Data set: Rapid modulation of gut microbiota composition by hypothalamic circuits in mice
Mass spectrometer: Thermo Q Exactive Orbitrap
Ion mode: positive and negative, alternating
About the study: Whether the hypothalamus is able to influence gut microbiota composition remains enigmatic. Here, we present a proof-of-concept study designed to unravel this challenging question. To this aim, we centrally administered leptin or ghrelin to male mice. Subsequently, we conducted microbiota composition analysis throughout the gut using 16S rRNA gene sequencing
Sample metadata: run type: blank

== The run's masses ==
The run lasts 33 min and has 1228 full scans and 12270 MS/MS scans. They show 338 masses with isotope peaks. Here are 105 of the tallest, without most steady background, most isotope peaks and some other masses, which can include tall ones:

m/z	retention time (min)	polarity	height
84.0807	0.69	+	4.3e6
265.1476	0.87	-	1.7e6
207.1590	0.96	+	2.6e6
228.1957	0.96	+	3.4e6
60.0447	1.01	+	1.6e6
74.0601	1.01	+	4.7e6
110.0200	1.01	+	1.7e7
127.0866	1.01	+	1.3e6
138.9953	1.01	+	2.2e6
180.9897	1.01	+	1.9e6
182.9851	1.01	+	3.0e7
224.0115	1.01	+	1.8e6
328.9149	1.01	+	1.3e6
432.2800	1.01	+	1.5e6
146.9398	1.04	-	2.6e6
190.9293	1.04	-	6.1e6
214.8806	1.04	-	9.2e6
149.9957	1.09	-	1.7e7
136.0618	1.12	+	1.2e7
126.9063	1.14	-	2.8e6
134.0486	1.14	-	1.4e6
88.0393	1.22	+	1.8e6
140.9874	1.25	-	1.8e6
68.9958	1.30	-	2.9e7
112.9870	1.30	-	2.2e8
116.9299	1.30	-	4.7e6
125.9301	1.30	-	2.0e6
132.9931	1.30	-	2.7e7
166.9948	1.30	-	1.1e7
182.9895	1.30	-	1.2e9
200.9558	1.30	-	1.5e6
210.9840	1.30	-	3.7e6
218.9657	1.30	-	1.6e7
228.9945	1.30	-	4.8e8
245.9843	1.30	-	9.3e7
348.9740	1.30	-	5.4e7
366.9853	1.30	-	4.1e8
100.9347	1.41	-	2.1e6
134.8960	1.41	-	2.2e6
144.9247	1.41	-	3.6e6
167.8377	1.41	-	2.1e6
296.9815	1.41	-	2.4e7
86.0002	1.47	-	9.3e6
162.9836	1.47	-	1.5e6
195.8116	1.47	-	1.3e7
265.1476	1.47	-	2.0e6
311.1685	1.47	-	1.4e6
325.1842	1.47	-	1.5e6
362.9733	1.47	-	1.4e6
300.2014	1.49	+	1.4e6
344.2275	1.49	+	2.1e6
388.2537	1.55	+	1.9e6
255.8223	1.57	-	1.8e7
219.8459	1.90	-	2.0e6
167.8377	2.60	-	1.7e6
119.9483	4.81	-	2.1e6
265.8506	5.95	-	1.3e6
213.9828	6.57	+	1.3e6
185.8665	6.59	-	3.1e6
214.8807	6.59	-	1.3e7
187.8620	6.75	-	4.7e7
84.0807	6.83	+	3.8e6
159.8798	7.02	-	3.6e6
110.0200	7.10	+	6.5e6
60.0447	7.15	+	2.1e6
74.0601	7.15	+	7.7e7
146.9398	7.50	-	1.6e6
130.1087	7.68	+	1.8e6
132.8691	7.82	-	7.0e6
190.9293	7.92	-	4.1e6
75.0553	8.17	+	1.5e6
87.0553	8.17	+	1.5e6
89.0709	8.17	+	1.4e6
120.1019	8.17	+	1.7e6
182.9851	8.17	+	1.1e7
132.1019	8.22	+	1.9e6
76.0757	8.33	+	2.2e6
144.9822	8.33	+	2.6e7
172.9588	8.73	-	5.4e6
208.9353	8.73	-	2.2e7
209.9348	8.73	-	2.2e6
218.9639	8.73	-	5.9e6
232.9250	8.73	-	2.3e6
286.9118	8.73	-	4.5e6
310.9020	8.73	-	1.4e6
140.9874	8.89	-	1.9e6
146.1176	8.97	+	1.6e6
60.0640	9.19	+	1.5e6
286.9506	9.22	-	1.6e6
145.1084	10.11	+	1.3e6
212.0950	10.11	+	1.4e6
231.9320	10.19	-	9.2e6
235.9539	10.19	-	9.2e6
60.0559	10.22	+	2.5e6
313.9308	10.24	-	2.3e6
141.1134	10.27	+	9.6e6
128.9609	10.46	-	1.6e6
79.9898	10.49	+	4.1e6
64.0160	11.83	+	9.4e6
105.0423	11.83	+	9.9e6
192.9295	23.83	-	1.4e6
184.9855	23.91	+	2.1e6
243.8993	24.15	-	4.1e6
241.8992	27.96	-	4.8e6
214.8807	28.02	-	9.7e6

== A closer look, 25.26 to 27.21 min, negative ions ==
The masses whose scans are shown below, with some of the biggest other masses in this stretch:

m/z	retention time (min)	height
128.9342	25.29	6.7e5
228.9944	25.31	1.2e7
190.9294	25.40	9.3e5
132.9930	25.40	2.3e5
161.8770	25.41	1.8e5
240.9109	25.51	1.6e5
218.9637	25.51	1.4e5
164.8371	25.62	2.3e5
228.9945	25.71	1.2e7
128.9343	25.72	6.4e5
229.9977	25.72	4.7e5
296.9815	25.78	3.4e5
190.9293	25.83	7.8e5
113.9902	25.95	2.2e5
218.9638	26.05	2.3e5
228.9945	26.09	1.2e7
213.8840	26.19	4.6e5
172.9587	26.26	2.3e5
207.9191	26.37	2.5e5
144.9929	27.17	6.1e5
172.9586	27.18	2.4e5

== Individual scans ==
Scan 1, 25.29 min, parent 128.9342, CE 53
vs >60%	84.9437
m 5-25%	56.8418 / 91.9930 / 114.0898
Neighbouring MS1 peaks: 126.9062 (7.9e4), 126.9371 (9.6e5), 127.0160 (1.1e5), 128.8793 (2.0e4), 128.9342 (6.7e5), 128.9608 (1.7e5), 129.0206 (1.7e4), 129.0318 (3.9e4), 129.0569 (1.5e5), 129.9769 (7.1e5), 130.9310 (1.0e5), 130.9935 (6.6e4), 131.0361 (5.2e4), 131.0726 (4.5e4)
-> Reads as inorganic or metal-containing ion. This scan alone may not settle the call. (p = 0.78)

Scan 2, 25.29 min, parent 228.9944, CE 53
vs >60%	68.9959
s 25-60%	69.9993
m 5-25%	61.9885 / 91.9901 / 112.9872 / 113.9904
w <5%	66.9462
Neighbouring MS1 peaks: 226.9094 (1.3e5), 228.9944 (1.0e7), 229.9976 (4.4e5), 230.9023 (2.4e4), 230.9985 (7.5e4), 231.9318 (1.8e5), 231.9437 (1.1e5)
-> Composition C4H3F6O4-; not identified further. (p = 0.97). Class: Organooxygen compounds. This scan alone may not settle the call.
Peak assignments: 68.9959: CF3-

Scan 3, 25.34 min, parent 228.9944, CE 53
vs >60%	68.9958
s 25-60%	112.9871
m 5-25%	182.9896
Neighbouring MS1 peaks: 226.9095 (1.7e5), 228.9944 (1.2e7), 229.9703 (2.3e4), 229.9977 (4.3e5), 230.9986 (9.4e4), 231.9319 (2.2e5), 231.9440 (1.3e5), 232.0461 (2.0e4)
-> Tentative composition C4H3F6O4-. (p = 0.84).
Peak assignments: 182.9896: C3HF6O2- (CH2O2 lost) | 68.9958: CF3-

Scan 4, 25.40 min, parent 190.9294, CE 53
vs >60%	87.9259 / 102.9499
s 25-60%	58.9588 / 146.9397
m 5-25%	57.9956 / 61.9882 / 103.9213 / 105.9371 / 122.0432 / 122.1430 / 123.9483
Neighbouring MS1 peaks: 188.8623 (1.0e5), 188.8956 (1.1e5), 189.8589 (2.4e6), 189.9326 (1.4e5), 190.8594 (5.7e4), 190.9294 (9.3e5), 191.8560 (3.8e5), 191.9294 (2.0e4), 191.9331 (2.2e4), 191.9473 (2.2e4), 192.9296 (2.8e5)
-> Reads as inorganic or metal-containing ion. (p = 0.80)

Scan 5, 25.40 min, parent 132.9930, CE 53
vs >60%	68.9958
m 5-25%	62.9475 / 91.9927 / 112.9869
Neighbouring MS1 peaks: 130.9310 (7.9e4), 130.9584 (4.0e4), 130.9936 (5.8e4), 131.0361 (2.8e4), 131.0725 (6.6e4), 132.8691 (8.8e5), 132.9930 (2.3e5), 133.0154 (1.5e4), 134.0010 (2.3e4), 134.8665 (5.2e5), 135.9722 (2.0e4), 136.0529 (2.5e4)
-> Tentative composition C7HO3-. This scan alone may not settle the call. The spectrum may be mixed.

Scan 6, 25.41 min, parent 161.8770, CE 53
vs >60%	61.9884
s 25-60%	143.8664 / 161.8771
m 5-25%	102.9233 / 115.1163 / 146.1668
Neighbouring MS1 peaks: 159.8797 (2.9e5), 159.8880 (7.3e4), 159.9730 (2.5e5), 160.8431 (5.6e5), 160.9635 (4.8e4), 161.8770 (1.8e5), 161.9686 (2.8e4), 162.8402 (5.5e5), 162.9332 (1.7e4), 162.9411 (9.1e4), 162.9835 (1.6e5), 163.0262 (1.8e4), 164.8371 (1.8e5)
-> Mass differences fit H2O to 143.8664.

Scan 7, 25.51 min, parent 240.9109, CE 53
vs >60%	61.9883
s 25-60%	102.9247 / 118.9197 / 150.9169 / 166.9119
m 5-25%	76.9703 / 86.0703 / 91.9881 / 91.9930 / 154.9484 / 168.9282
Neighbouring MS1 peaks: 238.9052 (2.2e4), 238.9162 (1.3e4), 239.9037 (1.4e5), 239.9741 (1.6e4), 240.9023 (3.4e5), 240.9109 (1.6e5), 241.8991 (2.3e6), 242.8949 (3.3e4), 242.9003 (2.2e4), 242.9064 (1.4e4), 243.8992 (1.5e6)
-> Reads as inorganic or metal-containing ion. (p = 0.80) The spectrum may be mixed.

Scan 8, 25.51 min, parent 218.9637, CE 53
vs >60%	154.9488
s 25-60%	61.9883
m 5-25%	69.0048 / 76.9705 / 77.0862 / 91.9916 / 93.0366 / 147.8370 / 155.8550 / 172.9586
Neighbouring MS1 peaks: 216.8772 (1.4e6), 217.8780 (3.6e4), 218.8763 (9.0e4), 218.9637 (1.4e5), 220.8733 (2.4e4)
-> Mass differences fit CH2O2 to 172.9586, CH2O2 + H2O to 154.9488.

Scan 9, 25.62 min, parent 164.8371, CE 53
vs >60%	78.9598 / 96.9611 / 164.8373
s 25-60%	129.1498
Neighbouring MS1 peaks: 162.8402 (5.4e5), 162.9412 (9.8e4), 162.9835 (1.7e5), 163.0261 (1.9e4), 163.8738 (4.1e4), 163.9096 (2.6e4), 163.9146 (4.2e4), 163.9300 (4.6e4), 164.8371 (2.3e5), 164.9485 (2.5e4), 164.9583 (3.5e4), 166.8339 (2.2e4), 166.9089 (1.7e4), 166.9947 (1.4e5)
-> Reads as inorganic or metal-containing ion. This scan alone may not settle the call. (p = 0.78)

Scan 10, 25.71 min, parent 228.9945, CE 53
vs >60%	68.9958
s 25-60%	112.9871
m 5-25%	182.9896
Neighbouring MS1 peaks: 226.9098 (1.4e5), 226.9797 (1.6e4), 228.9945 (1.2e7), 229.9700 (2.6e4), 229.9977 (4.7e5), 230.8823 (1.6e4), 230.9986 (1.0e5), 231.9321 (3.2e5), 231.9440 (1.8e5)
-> Tentative composition C4H3F6O4-. (p = 0.84).
Peak assignments: 182.9896: C3HF6O2- (CH2O2 lost) | 68.9958: CF3-

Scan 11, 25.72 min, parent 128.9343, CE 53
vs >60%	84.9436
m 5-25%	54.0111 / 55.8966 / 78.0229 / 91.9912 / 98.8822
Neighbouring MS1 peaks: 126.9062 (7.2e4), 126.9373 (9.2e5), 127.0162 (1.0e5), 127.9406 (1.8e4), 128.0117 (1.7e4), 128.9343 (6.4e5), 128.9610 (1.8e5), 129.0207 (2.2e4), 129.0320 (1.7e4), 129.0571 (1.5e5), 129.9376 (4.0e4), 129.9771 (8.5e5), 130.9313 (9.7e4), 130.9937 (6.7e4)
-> Reads as inorganic or metal-containing ion. This scan alone may not settle the call. (p = 0.78)

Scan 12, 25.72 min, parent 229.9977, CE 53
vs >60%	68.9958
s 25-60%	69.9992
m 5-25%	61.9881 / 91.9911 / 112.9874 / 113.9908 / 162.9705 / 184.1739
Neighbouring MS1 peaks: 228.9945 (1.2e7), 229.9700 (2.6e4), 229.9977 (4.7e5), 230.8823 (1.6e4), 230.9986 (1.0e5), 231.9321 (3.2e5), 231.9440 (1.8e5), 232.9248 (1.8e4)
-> Tentative composition C4H3F6O4-. The selected precursor is its M+1 isotope peak. (p = 0.50)

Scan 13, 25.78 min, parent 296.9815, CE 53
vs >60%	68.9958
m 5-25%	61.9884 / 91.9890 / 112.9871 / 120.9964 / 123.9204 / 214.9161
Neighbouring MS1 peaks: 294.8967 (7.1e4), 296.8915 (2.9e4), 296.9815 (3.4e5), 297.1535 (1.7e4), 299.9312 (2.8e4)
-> Tentative composition C5H4F6NaO6-. This ion alone may not settle the call. (p = 0.80)

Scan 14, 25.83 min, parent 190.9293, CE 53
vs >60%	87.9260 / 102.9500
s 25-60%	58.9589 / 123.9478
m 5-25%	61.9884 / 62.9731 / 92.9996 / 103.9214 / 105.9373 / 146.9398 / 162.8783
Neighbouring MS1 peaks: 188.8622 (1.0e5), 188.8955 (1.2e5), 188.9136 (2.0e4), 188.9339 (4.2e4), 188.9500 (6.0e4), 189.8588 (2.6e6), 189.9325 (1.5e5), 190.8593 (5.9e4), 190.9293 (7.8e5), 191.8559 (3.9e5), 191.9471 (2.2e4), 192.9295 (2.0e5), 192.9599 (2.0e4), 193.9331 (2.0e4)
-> Reads as inorganic or metal-containing ion. (p = 0.80)

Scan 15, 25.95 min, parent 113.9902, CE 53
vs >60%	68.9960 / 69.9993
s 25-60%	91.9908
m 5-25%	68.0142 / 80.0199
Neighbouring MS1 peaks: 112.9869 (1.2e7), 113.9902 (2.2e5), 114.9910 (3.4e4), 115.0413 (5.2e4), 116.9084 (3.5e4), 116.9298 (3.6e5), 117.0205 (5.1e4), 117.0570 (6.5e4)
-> Mass differences fit CO2 to 69.9993.

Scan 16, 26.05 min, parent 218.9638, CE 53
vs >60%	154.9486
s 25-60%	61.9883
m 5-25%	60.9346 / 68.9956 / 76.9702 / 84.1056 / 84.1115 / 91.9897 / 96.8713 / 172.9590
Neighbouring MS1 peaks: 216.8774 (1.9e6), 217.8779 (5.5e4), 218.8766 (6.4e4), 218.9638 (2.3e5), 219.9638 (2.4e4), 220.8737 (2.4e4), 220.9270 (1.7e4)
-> Mass differences fit CH2O2 to 172.9590, CH2O2 + H2O to 154.9486.

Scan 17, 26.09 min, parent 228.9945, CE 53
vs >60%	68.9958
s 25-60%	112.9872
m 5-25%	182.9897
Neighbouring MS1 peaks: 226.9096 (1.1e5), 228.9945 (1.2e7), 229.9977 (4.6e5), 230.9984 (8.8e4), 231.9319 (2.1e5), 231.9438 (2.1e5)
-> Tentative composition C4H3F6O4-. (p = 0.84).
Peak assignments: 182.9897: C3HF6O2- (CH2O2 lost) | 68.9958: CF3-

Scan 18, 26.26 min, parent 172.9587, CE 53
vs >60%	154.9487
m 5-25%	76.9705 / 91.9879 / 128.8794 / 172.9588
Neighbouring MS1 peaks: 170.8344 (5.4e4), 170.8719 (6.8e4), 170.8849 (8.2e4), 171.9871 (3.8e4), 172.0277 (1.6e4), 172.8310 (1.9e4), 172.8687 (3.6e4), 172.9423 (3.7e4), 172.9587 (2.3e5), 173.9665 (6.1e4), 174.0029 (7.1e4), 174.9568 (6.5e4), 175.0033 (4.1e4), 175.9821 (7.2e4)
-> Tentative composition C2H5O5S2-. This ion alone may not settle the call. (p = 0.66).
Peak assignments: 172.9588: C2H5O5S2- precursor | 154.9487: C2H3O4S2- (H2O lost) | 76.9705: CHO2S- (CH4O3S lost)

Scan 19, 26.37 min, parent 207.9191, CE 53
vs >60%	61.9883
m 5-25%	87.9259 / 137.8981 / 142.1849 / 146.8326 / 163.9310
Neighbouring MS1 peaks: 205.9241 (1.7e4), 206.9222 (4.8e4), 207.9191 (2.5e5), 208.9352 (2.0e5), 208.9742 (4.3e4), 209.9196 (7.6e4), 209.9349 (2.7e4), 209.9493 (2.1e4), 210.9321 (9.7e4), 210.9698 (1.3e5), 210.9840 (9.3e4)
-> Reads as inorganic or metal-containing ion. (p = 0.80)

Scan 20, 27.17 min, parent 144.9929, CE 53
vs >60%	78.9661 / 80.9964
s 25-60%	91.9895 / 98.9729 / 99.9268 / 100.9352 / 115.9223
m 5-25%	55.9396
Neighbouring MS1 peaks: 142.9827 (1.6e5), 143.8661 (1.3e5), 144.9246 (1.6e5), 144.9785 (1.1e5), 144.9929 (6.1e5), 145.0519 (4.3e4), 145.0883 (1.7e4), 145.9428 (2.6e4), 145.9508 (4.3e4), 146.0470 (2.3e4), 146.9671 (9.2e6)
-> Reads as inorganic or metal-containing ion. (p = 0.80)

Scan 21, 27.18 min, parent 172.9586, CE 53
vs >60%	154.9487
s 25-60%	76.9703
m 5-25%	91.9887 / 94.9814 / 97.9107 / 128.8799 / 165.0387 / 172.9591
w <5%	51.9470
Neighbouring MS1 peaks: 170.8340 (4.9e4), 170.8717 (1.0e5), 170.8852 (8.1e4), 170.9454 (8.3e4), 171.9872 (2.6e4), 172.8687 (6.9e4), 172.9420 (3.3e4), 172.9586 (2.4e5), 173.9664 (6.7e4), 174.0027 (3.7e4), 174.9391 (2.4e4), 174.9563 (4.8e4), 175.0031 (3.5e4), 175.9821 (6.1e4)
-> Reads as inorganic or metal-containing ion. (p = 0.80)

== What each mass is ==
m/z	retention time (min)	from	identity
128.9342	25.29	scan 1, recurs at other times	probably an inorganic or metal-containing ion (perhaps background, or a peak's tail)
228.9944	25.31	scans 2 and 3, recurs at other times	probably C4H3F6O4- (perhaps background, or a peak's tail)
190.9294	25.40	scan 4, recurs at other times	probably an inorganic or metal-containing ion (perhaps background, or a peak's tail)
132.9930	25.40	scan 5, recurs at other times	tentatively C7HO3- (the spectrum may be mixed) (perhaps background, or a peak's tail)
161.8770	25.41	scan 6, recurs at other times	unknown (perhaps background, or a peak's tail)
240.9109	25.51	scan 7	probably an inorganic or metal-containing ion
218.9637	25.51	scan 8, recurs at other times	unknown (perhaps background, or a peak's tail)
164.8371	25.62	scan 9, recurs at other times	probably an inorganic or metal-containing ion (perhaps background, or a peak's tail)
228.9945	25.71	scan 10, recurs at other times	tentatively C4H3F6O4- (perhaps background, or a peak's tail)
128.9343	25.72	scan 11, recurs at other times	probably an inorganic or metal-containing ion (perhaps background, or a peak's tail)
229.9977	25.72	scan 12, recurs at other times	perhaps an isotope peak of C4H3F6O4- (perhaps background, or a peak's tail)
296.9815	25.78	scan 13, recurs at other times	tentatively C5H4F6NaO6- (perhaps background, or a peak's tail)
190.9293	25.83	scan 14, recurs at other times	probably an inorganic or metal-containing ion (perhaps background, or a peak's tail)
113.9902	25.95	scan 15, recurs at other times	unknown (perhaps background, or a peak's tail)
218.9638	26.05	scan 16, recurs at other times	unknown (perhaps background, or a peak's tail)
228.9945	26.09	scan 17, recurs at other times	tentatively C4H3F6O4- (perhaps background, or a peak's tail)
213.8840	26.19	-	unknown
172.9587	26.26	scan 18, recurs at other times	tentatively C2H5O5S2- (perhaps background, or a peak's tail)
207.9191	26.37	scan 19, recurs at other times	probably an inorganic or metal-containing ion (perhaps background, or a peak's tail)
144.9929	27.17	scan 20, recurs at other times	probably an inorganic or metal-containing ion (perhaps background, or a peak's tail)
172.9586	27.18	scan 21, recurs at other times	probably an inorganic or metal-containing ion (perhaps background, or a peak's tail)